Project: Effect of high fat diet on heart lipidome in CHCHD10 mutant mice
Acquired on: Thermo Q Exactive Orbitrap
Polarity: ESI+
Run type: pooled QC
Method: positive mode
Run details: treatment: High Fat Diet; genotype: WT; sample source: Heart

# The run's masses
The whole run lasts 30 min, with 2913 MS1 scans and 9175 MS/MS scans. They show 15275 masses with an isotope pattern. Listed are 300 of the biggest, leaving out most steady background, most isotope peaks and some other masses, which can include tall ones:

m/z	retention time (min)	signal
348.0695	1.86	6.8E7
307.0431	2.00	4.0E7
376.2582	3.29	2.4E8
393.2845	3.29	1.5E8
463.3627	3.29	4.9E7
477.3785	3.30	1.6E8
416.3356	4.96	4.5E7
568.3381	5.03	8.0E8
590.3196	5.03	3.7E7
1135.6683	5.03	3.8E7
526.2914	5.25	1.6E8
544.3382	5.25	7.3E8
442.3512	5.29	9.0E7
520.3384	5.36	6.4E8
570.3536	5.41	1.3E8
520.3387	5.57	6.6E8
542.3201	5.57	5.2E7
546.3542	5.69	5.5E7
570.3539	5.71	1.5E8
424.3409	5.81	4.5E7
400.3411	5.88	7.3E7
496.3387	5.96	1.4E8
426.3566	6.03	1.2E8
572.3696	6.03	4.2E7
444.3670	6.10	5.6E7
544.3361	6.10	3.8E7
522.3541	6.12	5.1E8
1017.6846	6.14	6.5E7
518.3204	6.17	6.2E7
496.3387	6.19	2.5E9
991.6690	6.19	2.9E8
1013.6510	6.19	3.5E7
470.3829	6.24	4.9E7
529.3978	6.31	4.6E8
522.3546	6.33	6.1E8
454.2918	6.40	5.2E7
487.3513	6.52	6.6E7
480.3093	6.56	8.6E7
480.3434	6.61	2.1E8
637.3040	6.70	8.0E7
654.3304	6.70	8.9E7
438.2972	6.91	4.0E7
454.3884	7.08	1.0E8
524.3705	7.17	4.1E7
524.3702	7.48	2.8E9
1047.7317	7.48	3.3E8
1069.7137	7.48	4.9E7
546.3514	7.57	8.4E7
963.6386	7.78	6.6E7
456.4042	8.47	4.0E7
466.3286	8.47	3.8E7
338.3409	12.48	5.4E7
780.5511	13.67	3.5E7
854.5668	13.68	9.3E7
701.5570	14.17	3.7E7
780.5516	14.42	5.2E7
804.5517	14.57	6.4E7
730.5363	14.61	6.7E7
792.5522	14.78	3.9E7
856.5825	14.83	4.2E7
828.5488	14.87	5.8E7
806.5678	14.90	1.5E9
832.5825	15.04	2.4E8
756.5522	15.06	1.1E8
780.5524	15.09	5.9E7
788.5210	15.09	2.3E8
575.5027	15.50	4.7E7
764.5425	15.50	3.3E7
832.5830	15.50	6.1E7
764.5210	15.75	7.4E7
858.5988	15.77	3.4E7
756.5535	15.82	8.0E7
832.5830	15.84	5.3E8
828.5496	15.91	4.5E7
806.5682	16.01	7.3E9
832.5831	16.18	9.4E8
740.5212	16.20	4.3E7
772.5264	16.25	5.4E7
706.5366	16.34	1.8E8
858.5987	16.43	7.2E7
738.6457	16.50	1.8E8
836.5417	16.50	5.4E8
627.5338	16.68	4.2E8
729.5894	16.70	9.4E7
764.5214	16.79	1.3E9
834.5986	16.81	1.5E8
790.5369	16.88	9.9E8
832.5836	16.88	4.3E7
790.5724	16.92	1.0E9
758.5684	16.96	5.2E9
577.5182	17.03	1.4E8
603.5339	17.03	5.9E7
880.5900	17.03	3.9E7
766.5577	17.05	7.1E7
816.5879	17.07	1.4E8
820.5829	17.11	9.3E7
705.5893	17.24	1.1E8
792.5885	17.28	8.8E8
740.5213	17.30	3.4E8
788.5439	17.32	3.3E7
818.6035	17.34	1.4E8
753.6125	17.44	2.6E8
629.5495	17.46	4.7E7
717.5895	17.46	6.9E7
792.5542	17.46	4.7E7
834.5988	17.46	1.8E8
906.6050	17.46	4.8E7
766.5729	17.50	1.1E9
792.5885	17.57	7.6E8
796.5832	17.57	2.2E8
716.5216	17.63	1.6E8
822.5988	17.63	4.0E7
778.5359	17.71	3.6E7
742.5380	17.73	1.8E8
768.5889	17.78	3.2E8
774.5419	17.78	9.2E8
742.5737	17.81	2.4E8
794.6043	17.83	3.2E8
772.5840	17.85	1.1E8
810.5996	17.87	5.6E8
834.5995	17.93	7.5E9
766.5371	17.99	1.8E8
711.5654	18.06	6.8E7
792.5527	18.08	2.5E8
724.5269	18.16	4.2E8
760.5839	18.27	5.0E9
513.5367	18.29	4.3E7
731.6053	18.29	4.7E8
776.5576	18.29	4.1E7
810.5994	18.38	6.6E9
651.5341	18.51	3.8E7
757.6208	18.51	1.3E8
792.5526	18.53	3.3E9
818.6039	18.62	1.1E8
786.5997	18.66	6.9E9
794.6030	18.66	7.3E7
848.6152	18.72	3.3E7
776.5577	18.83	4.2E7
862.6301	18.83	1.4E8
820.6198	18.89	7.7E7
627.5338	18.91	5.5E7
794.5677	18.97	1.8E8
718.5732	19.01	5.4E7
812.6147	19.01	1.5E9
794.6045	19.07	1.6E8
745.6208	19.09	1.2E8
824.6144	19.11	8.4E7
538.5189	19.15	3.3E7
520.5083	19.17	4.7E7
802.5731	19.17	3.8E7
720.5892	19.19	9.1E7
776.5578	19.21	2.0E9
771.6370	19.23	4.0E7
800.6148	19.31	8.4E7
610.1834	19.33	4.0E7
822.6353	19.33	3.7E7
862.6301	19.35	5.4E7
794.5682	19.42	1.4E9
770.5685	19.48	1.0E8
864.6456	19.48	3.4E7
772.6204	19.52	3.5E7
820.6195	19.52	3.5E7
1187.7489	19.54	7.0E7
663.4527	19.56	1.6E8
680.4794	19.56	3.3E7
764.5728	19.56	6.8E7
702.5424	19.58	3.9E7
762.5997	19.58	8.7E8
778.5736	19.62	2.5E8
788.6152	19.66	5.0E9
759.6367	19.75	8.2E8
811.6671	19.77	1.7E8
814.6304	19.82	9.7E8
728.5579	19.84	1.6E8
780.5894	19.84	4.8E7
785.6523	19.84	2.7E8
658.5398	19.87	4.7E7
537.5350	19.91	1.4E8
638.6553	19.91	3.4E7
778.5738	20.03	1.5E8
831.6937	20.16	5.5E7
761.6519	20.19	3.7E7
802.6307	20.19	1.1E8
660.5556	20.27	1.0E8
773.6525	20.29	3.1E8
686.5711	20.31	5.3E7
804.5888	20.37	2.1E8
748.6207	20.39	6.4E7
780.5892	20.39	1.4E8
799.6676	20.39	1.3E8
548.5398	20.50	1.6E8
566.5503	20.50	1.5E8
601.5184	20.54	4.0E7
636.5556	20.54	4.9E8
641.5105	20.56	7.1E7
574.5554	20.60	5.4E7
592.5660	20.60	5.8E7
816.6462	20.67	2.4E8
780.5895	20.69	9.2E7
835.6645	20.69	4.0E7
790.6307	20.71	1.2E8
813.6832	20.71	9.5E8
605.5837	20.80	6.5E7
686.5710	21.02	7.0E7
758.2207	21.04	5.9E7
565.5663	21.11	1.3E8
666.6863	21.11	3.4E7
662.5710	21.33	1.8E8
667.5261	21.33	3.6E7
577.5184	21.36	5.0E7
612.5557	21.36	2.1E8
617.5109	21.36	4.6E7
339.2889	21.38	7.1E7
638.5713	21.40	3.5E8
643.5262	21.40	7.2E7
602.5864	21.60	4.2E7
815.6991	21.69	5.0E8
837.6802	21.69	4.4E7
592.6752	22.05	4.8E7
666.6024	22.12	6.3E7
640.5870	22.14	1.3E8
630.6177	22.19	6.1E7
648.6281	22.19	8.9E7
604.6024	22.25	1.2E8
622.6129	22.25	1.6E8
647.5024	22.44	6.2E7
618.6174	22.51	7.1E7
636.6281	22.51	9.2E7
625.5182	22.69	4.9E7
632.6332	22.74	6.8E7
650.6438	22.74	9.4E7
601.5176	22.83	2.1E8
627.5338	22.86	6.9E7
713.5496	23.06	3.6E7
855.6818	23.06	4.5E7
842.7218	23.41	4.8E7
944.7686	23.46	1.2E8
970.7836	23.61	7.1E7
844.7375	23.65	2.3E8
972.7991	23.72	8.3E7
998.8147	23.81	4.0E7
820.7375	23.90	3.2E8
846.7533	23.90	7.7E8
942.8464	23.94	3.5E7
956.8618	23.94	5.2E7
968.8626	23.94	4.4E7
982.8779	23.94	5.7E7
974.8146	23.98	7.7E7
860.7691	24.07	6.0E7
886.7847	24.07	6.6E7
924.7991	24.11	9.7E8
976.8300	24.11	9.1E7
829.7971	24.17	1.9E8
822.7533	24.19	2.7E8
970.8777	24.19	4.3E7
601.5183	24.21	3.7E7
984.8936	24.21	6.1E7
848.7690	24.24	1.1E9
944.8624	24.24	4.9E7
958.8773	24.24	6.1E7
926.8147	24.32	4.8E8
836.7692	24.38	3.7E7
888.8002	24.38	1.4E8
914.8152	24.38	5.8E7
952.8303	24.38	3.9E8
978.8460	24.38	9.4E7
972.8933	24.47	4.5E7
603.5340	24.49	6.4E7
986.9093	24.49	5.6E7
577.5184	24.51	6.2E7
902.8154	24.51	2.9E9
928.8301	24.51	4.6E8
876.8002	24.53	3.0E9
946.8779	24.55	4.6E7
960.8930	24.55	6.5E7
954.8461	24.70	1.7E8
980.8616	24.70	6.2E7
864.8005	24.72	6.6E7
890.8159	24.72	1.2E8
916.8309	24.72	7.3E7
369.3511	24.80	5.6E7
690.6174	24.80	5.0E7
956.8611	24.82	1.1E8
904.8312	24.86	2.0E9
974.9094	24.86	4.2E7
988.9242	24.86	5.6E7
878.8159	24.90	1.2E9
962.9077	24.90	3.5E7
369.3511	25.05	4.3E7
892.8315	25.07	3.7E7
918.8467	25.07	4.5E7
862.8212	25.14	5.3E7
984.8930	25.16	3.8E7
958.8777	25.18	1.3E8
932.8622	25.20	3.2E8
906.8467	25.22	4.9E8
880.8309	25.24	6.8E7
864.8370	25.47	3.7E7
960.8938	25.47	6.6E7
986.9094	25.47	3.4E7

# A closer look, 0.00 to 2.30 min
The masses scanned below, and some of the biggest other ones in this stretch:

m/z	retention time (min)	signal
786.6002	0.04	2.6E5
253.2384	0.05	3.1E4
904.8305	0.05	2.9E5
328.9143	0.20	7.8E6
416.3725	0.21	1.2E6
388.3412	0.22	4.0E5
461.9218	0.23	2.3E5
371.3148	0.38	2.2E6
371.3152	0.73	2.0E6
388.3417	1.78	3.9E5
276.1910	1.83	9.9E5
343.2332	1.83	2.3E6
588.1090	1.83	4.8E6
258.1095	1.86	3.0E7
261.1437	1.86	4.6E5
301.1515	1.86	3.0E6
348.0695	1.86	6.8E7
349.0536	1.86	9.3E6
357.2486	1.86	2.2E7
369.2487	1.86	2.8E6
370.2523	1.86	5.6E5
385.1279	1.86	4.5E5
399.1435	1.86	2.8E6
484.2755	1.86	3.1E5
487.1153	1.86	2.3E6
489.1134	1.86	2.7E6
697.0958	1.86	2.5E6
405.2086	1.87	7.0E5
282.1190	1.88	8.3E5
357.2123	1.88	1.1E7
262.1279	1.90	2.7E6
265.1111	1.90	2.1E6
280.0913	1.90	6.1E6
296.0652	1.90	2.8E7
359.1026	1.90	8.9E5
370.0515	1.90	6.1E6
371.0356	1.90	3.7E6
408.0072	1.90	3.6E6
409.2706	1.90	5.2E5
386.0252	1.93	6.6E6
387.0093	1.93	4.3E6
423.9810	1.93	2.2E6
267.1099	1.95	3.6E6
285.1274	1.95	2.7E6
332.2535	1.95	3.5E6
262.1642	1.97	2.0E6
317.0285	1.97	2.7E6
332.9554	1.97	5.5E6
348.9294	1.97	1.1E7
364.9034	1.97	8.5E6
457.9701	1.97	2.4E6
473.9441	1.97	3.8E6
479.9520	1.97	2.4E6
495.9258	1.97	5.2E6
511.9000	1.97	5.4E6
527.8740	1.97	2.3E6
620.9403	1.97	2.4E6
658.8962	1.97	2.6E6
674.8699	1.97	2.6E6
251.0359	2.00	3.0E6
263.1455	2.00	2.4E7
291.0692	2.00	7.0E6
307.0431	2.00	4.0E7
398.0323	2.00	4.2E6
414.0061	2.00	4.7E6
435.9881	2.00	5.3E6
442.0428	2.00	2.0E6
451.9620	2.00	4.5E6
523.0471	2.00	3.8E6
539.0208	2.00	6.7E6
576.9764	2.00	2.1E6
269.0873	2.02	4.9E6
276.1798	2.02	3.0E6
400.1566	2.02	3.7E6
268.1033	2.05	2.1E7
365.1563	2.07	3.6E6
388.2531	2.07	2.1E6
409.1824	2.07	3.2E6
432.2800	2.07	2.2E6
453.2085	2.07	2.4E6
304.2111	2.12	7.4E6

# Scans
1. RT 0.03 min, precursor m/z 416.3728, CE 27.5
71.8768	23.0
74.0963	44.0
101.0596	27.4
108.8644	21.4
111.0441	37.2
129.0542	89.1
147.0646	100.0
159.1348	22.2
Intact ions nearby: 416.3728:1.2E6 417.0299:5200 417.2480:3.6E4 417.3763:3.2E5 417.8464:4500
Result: Ion formula C24H50NO4+; adduct and structure open.
Peak formulas, by exact mass:
  147.0646 C6H11O4+
  129.0542 C6H9O3+
  111.0441 C6H7O2+
  101.0596 C5H9O2+

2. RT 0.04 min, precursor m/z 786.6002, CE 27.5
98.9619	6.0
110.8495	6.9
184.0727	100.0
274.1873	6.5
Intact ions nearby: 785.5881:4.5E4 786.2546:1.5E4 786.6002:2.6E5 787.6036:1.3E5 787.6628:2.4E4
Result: Ion formula C44H85NO8P+; adduct and structure open.

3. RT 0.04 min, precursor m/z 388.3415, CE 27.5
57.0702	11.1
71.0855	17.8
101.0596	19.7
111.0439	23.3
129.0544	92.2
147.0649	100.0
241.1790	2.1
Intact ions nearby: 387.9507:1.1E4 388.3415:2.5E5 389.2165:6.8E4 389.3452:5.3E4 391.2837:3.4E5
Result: [M+NH4]+ of C22H42O4: Di(2-ethylhexyl) adipate, CCCCC(CC)COC(=O)CCCCC(=O)OCC(CC)CCCC, or an isomer much like it. Likely class: Fatty Acyls.
Structure candidates for C22H42O4 [M+NH4]+, most likely first:
  0.47 Di(2-ethylhexyl) adipate, CCCCC(CC)COC(=O)CCCCC(=O)OCC(CC)CCCC
  0.53 none of these
Peak formulas, by exact mass:
  147.0649 C6H11O4+
  129.0544 C6H9O3+
  111.0439 C6H7O2+
  101.0596 C5H9O2+
  71.0855 C5H11+
  57.0702 C4H9+

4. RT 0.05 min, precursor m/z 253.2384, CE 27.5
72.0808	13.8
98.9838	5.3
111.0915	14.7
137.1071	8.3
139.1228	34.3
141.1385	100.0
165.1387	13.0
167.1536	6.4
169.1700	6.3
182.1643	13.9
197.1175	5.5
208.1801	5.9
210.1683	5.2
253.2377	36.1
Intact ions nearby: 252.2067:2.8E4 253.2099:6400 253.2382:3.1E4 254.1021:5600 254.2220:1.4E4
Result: Ion formula C14H29N4+; adduct and structure open.
Peak formulas, by exact mass:
  253.2377 precursor
  208.1801 C12H22N3+ (loss of C2H7N)
  182.1643 C10H20N3+ (loss of C4H9N)
  169.1700 C10H21N2+ (loss of C4H8N2)
  167.1536 C10H19N2+ (loss of C4H10N2)
  165.1387 C10H17N2+ (loss of C4H12N2)
  141.1385 C8H17N2+
  139.1228 C8H15N2+
  137.1071 C8H13N2+
  111.0915 C6H11N2+
  72.0808 C4H10N+

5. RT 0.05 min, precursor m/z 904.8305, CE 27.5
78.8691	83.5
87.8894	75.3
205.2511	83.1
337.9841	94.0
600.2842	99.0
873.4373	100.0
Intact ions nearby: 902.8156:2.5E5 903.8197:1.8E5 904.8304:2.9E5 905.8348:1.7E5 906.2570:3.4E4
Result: Ion formula probably C57H110NO6+. Much of the strong signal is not assigned to this ion.

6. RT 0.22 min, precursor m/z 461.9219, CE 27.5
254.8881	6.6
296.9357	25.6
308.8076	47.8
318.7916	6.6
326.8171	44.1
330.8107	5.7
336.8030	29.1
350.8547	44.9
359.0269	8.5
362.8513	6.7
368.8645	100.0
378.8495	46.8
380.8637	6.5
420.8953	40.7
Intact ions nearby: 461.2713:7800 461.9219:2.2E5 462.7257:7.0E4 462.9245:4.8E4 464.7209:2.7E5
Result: Reads as inorganic or metal-containing ion.

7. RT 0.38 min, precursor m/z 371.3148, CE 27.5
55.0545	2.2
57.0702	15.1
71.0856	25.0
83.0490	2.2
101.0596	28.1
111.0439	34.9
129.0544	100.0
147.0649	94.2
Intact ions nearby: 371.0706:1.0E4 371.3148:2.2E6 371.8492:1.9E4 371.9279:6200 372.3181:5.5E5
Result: Di(2-ethylhexyl) adipate, C22H42O4, [M+H]+, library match (level 2). SMILES CCCCC(CC)COC(=O)CCCCC(=O)OCC(CC)CCCC.
Peak formulas, by exact mass:
  147.0649 C6H11O4+
  129.0544 C6H9O3+
  111.0439 C6H7O2+
  101.0596 C5H9O2+
  71.0856 C5H11+
  57.0702 C4H9+ (*CCCC)
  55.0545 C4H7+

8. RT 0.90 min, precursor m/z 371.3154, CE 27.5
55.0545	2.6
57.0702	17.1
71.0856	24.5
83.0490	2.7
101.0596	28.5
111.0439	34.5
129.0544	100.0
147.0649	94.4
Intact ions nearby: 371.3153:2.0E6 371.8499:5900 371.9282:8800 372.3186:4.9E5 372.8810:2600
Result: C22H42O4, seen as [M+H]+. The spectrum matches Di(2-ethylhexyl) adipate, CCCCC(CC)COC(=O)CCCCC(=O)OCC(CC)CCCC (MSI level 2).
Peak formulas, by exact mass:
  147.0649 C6H11O4+
  129.0544 C6H9O3+
  111.0439 C6H7O2+
  101.0596 C5H9O2+
  71.0856 C5H11+
  57.0702 C4H9+ (*CCCC)
  55.0545 C4H7+

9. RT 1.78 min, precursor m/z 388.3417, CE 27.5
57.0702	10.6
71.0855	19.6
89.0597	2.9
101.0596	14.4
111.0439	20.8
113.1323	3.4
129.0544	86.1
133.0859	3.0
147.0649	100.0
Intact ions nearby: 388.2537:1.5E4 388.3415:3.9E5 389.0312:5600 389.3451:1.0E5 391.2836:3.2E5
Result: Ion formula C22H46NO4+; adduct and structure open.
Peak formulas, by exact mass:
  147.0649 C6H11O4+
  129.0544 C6H9O3+
  111.0439 C6H7O2+
  101.0596 C5H9O2+
  71.0855 C5H11+
  57.0702 C4H9+

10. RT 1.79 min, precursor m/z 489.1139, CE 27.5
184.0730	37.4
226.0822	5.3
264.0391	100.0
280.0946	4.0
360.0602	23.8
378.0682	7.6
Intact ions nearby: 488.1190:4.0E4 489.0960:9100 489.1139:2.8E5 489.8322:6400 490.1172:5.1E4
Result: C14H26N4O11P2, seen as [M+H]+. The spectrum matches Citicoline, C[N+](C)(C)CCOP(=O)(O)OP(=O)([O-])OCC1OC(n2ccc(=N)nc2O)C(O)C1O (MSI level 2). Stereochemistry is not determined.
Peak formulas, by exact mass:
  280.0946 C10H19NO6P+
  226.0822 C9H12N3O4+ (*CC1OC(n2ccc(=N)nc2O)C(O)C1O)

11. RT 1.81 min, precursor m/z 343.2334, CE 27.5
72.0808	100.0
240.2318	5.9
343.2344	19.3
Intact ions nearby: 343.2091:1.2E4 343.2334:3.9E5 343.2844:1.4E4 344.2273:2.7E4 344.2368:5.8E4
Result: Ion formula C16H31N4O4+; adduct and structure open.
Peak formulas, by exact mass:
  343.2344 precursor
  240.2318 C15H30NO+
  72.0808 C4H10N+

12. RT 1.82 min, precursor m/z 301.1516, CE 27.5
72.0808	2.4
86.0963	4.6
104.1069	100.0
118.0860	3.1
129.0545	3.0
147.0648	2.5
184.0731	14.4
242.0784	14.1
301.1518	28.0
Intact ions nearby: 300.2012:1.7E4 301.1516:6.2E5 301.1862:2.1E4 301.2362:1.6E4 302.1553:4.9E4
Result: Formula only (level 4): ion C10H26N2O6P+; adduct uncertain.
Peak formulas, by exact mass:
  301.1518 precursor
  242.0784 C7H17NO6P+ (loss of C3H9N)
  104.1069 C5H14NO+
  86.0963 C5H12N+

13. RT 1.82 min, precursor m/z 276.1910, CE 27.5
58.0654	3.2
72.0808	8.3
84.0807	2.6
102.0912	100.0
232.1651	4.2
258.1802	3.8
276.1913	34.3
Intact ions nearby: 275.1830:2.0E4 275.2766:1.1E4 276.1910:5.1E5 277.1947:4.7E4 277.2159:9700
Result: C12H26N3O4+; most likely C12H25N3O4 as [M+H]+. No structure assigned.
Peak formulas, by exact mass:
  276.1913 precursor
  232.1651 C10H22N3O3+ (loss of C2H4O)
  102.0912 C5H12NO+
  72.0808 C4H10N+

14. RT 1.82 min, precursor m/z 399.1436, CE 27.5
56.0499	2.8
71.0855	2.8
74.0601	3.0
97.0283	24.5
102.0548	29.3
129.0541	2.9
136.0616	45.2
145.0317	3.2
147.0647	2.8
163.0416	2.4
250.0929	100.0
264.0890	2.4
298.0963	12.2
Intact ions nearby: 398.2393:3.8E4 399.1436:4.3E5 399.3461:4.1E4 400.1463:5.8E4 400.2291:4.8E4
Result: C15H22N6O5S, seen as [M+H]+. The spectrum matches S-adenosyl-L-methionine, C[S+](CCC(N)C(=O)[O-])CC1OC(n2cnc3c(N)ncnc32)C(O)C1O (MSI level 2). A positional isomer or stereoisomer could give the same spectrum.
Peak formulas, by exact mass:
  298.0963 C11H16N5O3S+
  264.0890 C10H18NO5S+ (*C1OC(C[S+](C)CCC(N)C(=O)[O-])C(O)C1O)
  250.0929 C10H12N5O3+ (*CC1OC(n2cnc3c(N)ncnc32)C(O)C1O)
  163.0416 C6H11O3S+
  145.0317 C6H9O2S+
  136.0616 C5H6N5+ protonated adenine
  102.0548 C4H8NO2+
  97.0283 C5H5O2+
  74.0601 C3H8NO+
  56.0499 C3H6N+

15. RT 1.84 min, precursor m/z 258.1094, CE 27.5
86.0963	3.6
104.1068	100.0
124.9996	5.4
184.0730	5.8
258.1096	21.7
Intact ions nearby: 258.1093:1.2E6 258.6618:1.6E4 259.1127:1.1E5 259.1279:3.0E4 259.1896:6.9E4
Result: Level 2: Glycero-3-phosphocholine | C8H21NO6P | [M]+ | C[N+](C)(C)CCOP(=O)(O)OCC(O)CO Isomers are not excluded.
Peak formulas, by exact mass:
  258.1096 precursor
  124.9996 C2H6O4P+
  104.1068 C5H14NO+
  86.0963 C5H12N+

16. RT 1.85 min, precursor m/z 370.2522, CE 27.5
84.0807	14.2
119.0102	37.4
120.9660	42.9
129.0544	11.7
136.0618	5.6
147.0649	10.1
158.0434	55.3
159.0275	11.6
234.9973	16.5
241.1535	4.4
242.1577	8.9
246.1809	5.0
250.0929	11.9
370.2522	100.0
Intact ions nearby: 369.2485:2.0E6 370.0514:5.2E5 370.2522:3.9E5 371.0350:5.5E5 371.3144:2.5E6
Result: Ion formula probably C18H33N4O4+. What was isolated is the M+1 isotope of that ion. The spectrum may be mixed.

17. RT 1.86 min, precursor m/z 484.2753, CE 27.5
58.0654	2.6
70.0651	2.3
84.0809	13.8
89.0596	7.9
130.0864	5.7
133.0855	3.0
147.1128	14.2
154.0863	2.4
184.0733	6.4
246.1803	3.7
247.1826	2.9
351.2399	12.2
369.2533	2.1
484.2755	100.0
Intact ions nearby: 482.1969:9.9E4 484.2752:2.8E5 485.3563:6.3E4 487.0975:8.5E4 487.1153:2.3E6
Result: By mass alone: 154.0863 C8H12NO2+, 147.1128 C6H15N2O2+, 130.0864 C6H12NO2+, 89.0596 C4H9O2+, 84.0809 C5H10N+, 70.0651 C4H8N+, 58.0654 C3H8N+. Often a marker: 89.0596 (polyethylene glycol unit), 84.0809 (lysine or pipecolate immonium), 70.0651 (proline immonium); isomers are possible. Formula: undetermined. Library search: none.

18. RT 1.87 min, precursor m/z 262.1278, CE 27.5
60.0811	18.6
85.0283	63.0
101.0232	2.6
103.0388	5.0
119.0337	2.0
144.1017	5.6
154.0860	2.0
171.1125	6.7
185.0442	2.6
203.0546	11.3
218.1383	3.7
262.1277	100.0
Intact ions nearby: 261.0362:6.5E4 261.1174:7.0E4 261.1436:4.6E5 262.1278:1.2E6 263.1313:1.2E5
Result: Lipid CAR 4:1;O2 (C11H19NO6, [M+H]+), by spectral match. Only the carbons, unsaturation and extra oxygens of the chain are known.
Peak formulas, by exact mass:
  262.1277 precursor
  203.0546 C8H11O6+ (loss of C3H9N)
  185.0442 C8H9O5+
  144.1017 C7H14NO2+
  103.0388 C4H7O3+
  101.0232 C4H5O3+
  85.0283 C4H5O2+
  60.0811 C3H10N+

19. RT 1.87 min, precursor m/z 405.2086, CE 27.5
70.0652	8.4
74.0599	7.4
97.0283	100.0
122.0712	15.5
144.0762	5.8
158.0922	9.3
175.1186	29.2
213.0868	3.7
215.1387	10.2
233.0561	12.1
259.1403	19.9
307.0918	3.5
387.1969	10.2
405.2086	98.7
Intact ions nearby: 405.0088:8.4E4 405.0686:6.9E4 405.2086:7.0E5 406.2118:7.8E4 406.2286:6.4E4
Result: C15H29N6O7+; most likely C15H28N6O7 as [M+H]+. No structure assigned.
Structure candidates for C15H28N6O7 [M+H]+, most likely first:
  0.10 Glu-Thr-Arg, CC(O)C(NC(=O)C(N)CCC(=O)O)C(=O)NC(CCCN=C(N)N)C(=O)O
  0.90 none of these
Peak formulas, by exact mass:
  405.2086 precursor
  387.1969 C15H27N6O6+ (loss of H2O)
  259.1403 C10H19N4O4+
  215.1387 C10H19N2O3+
  175.1186 C6H15N4O2+
  158.0922 C6H12N3O2+
  144.0762 C5H10N3O2+
  122.0712 C6H8N3+
  97.0283 C5H5O2+
  74.0599 C3H8NO+
  70.0652 C4H8N+

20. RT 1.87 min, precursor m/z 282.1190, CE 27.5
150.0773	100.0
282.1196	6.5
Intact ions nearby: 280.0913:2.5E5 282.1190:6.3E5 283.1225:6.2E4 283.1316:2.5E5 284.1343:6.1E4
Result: Ion formula C11H16N5O4+; adduct and structure open.
Peak formulas, by exact mass:
  282.1196 precursor
  150.0773 C6H8N5+

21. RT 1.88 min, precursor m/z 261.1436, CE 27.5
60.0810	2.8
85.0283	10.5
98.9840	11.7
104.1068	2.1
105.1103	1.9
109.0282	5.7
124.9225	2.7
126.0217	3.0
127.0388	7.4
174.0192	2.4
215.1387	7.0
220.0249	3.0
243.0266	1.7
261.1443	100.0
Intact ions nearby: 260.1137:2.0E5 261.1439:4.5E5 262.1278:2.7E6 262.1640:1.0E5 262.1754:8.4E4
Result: Ion formula probably C11H21N2O5+. This spectrum alone may not be enough to confirm it.
Structure candidates for C11H20N2O5 [M+H]+, most likely first:
  0.26 gamma-Glutamylleucine, CC(C)CC(NC(=O)CCC(N)C(=O)O)C(=O)O
  0.04 gamma-Glu-Ile, CCC(C)C(NC(=O)CCC(N)C(=O)O)C(=O)O
  0.70 none of these
Peak formulas, by exact mass:
  261.1443 precursor
  215.1387 C10H19N2O3+ (loss of CH2O2)
  127.0388 C6H7O3+
  109.0282 C6H5O2+
  104.1068 C5H14NO+
  85.0283 C4H5O2+
  60.0810 C3H10N+

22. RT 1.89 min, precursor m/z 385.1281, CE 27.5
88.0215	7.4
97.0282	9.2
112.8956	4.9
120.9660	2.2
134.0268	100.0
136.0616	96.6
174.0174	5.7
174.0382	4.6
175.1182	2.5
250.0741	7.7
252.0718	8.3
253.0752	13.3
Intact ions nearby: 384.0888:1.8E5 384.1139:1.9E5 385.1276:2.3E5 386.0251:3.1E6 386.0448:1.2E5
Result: C14H20N6O5S, seen as [M+H]+. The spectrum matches S-adenosylhomocysteine, Nc1ncnc2c1ncn2C1OC(CSCCC(N)C(=O)O)C(O)C1O (MSI level 2). No standard was run, so an isomer is possible.
Peak formulas, by exact mass:
  250.0741 C9H16NO5S+ (*C1OC(CSCCC(N)C(=O)O)C(O)C1O)
  136.0616 C5H6N5+ protonated adenine
  134.0268 C4H8NO2S+ (*SCCC(N)C(=O)O)
  97.0282 C5H5O2+
  88.0215 C3H6NS+

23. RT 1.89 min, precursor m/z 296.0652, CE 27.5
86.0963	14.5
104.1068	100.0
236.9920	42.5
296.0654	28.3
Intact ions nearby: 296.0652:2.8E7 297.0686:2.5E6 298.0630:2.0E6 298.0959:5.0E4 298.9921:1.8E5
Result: [M+K]+ of C8H20NO6P: Glycero-3-phosphocholine, C[N+](C)(C)CCOP(=O)([O-])OCC(O)CO.
Structure candidates for C8H20NO6P [M+K]+, most likely first:
  0.95 Glycero-3-phosphocholine, C[N+](C)(C)CCOP(=O)([O-])OCC(O)CO
  0.05 none of these
Peak formulas, by exact mass:
  296.0654 precursor
  236.9920 C5H11KO6P+ (*CCOP(=O)([O-])OCC(O)CO)
  104.1068 C5H14NO+ choline
  86.0963 C5H12N+

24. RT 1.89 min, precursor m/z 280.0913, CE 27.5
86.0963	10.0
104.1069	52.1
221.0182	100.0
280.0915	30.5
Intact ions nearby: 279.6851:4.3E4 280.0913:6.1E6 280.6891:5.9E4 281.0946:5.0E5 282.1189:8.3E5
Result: Elutes with scan 23, and the two masses fit one molecule, C8H20NO6P, as [M+K]+ there and [M+Na]+ here. [M+Na]+ of C8H20NO6P: Glycero-3-phosphocholine, C[N+](C)(C)CCOP(=O)([O-])OCC(O)CO. Likely class: Glycerophospholipids.
Structure candidates for C8H20NO6P [M+Na]+, most likely first:
  0.98 Glycero-3-phosphocholine, C[N+](C)(C)CCOP(=O)([O-])OCC(O)CO
  0.02 none of these
Peak formulas, by exact mass:
  280.0915 precursor
  221.0182 C5H11NaO6P+ (*CCOP(=O)([O-])OCC(O)CO)
  104.1069 C5H14NO+ choline
  86.0963 C5H12N+

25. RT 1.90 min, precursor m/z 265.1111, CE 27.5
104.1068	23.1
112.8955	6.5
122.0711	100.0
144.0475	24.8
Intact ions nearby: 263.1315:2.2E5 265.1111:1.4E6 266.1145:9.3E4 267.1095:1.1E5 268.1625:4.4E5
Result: Ion formula C12H17N4OS+; adduct and structure open. Likely class: Diazines.
Peak formulas, by exact mass:
  144.0475 C6H10NOS+
  122.0711 C6H8N3+

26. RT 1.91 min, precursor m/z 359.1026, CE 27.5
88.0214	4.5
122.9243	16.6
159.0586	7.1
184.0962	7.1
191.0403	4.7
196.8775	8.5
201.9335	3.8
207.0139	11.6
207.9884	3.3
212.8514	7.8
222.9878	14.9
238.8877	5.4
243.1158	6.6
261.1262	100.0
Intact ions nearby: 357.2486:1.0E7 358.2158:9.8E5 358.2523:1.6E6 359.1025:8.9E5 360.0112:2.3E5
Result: C11H24N2O7PS+; most likely C11H23N2O7PS as [M+H]+. No structure assigned.
Structure candidates for C11H23N2O7PS [M+H]+, most likely first:
  0.45 Phosphopantetheine, CC(C)(COP(=O)(O)O)C(O)C(=O)NCCC(=O)NCCS
  0.09 4'-Phosphopantetheine, CC(C)(COO[PH](=O)O)C(O)C(=O)NCCC(=O)NCCS
  0.46 none of these
Peak formulas, by exact mass:
  261.1262 C11H21N2O3S+ (loss of H3PO4)
  184.0962 C9H14NO3+
  159.0586 C6H11N2OS+
  88.0214 C3H6NS+

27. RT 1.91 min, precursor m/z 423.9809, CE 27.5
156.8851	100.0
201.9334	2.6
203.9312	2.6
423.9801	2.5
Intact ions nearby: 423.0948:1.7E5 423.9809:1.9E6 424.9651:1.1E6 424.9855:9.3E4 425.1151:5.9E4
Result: Reads as inorganic or metal-containing ion.

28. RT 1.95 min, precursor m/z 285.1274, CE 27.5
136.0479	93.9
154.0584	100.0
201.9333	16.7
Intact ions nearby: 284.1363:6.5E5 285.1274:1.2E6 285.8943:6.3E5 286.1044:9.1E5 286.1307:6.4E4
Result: Ion formula C8H18N6NaO4+; adduct and structure open. This ion alone may not settle the call.
Peak formulas, by exact mass:
  154.0584 C4H9N3NaO2+
  136.0479 C4H7N3NaO+

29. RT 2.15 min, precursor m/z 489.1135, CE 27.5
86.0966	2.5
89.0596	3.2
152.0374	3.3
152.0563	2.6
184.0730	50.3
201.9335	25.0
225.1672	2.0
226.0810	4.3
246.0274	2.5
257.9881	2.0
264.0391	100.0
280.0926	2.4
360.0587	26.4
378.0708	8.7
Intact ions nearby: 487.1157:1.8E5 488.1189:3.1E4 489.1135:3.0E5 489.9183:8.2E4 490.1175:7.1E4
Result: [M+H]+, C14H26N4O11P2, OP(=O)(OCC[N+](C)(C)C)OP(=O)([O-])OCC1OC(n2ccc(=N)nc2O)C(O)C1O, Citicoline [level 2] Regioisomers cannot be ruled out by MS2.
Peak formulas, by exact mass:
  360.0587 C12H15N3O8P+
  280.0926 C12H14N3O5+
  246.0274 C7H9N3O5P+

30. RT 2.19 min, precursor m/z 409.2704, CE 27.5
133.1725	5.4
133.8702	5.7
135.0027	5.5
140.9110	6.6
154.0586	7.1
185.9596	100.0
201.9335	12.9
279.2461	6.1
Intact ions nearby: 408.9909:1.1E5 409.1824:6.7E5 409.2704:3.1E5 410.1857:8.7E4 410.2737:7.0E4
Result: Ion formula C22H42KO4+; adduct and structure open. This ion alone may not settle the call. The spectrum may be mixed.

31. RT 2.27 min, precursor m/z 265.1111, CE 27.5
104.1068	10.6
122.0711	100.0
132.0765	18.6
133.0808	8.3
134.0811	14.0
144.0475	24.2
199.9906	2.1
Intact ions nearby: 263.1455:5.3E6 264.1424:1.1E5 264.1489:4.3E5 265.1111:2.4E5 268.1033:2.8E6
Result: Ion formula C12H17N4OS+; adduct and structure open.
Peak formulas, by exact mass:
  144.0475 C6H10NOS+
  122.0711 C6H8N3+

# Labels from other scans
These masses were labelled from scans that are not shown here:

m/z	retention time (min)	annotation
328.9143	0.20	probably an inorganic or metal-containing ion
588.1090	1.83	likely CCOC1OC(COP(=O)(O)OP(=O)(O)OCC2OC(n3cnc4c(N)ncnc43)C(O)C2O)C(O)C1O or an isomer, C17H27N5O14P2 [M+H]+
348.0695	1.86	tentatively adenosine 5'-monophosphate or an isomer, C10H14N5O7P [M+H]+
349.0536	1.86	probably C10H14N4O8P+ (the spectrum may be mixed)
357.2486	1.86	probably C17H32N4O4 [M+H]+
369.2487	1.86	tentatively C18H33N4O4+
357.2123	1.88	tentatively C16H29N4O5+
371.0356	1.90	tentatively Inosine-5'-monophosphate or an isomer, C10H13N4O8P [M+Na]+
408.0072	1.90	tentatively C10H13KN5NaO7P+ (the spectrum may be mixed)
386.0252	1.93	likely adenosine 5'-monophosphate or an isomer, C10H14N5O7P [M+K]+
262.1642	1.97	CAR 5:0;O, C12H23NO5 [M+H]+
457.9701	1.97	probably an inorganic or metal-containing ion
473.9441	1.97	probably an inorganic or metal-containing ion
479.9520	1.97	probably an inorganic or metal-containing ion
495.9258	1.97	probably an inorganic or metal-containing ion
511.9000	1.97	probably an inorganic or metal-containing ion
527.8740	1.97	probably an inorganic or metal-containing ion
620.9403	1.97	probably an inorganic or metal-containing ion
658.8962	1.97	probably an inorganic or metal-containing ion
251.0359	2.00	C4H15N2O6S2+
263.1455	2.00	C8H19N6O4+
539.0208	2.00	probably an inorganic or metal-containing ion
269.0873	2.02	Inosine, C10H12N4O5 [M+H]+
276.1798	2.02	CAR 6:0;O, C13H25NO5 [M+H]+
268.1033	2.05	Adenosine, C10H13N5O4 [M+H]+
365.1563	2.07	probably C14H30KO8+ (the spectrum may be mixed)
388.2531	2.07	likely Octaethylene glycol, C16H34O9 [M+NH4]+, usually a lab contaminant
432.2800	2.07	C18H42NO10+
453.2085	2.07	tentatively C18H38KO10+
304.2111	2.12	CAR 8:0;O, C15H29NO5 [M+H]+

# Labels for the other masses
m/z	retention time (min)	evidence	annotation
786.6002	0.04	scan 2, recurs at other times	C44H85NO8P+ (perhaps background, or a peak's tail)
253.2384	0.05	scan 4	C14H29N4+
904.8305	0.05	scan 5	tentatively C57H110NO6+ (the spectrum may be mixed)
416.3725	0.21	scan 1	C24H50NO4+
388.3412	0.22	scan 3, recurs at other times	Di(2-ethylhexyl) adipate or an isomer, C22H42O4 [M+NH4]+, usually a lab contaminant (perhaps background, or a peak's tail)
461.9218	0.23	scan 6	probably an inorganic or metal-containing ion
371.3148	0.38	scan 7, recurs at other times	putatively Di(2-ethylhexyl) adipate, C22H42O4 [M+H]+, usually a lab contaminant (perhaps background, or a peak's tail)
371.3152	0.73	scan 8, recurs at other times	putatively Di(2-ethylhexyl) adipate, C22H42O4 [M+H]+, usually a lab contaminant (perhaps background, or a peak's tail)
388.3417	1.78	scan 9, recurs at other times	C22H46NO4+ (perhaps background, or a peak's tail)
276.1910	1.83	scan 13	probably C12H25N3O4 [M+H]+
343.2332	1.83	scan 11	C16H31N4O4+
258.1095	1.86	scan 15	putatively Glycero-3-phosphocholine, C8H21NO6P [M]+
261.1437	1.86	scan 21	tentatively C11H21N2O5+
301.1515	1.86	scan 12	C10H26N2O6P+
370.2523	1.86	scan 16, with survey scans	probably an isotope peak of 369.2487
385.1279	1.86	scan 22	putatively S-adenosylhomocysteine, C14H20N6O5S [M+H]+
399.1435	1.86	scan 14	putatively S-adenosyl-L-methionine, C15H22N6O5S [M+H]+
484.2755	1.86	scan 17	not assigned
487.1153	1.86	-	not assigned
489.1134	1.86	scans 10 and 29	putatively Citicoline, C14H26N4O11P2 [M+H]+
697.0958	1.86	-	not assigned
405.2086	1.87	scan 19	probably C15H28N6O7 [M+H]+
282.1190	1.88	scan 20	C11H16N5O4+
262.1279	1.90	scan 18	putatively CAR 4:1;O2, C11H19NO6 [M+H]+
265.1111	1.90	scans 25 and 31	C12H17N4OS+
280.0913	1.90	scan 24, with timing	probably [M+Na]+ of the molecule that gives 296.0652 (Glycero-3-phosphocholine)
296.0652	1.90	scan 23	Glycero-3-phosphocholine, C8H20NO6P [M+K]+
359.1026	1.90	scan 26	probably C11H23N2O7PS [M+H]+
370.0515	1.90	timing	probably [M+Na]+ of the molecule that gives 386.0252 (likely adenosine 5'-monophosphate or an isomer)
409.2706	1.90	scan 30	probably C22H42KO4+ (the spectrum may be mixed)
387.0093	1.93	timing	probably [M+K]+ of the molecule that gives 371.0356 (tentatively Inosine-5'-monophosphate or an isomer)
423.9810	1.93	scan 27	probably an inorganic or metal-containing ion
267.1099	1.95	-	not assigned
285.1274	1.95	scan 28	probably C8H18N6NaO4+
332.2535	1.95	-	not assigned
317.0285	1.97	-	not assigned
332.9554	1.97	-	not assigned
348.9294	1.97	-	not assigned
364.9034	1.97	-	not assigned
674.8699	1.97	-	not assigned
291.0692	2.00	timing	probably [M+Na]+ of the molecule that gives 269.0873 (Inosine)
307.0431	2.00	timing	probably [M+K]+ of the molecule that gives 269.0873 (Inosine)
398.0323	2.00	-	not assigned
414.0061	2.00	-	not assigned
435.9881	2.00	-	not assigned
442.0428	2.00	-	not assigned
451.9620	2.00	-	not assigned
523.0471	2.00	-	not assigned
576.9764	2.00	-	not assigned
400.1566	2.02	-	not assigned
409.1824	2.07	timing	probably [M+K]+ of the molecule that gives 388.2531 (likely Octaethylene glycol), usually a lab contaminant

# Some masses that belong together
- At 1.90 min, 2 masses probably come from one molecule, Glycero-3-phosphocholine (C8H20NO6P): 296.0652 [M+K]+ and 280.0913 [M+Na]+.
- At 1.90 min, 2 masses probably come from one molecule, tentatively Inosine-5'-monophosphate or an isomer (C10H13N4O8P): 371.0356 [M+Na]+ and 387.0093 [M+K]+.
- At 1.93 min, 2 masses probably come from one molecule, likely adenosine 5'-monophosphate or an isomer (C10H14N5O7P): 386.0252 [M+K]+ and 370.0515 [M+Na]+.
- At 2.02 min, 3 masses probably come from one molecule, Inosine (C10H12N4O5): 269.0873 [M+H]+, 291.0692 [M+Na]+ and 307.0431 [M+K]+.
- At 2.07 min, 2 masses probably come from one molecule, likely Octaethylene glycol (C16H34O9), usually a lab contaminant: 388.2531 [M+NH4]+ and 409.1824 [M+K]+.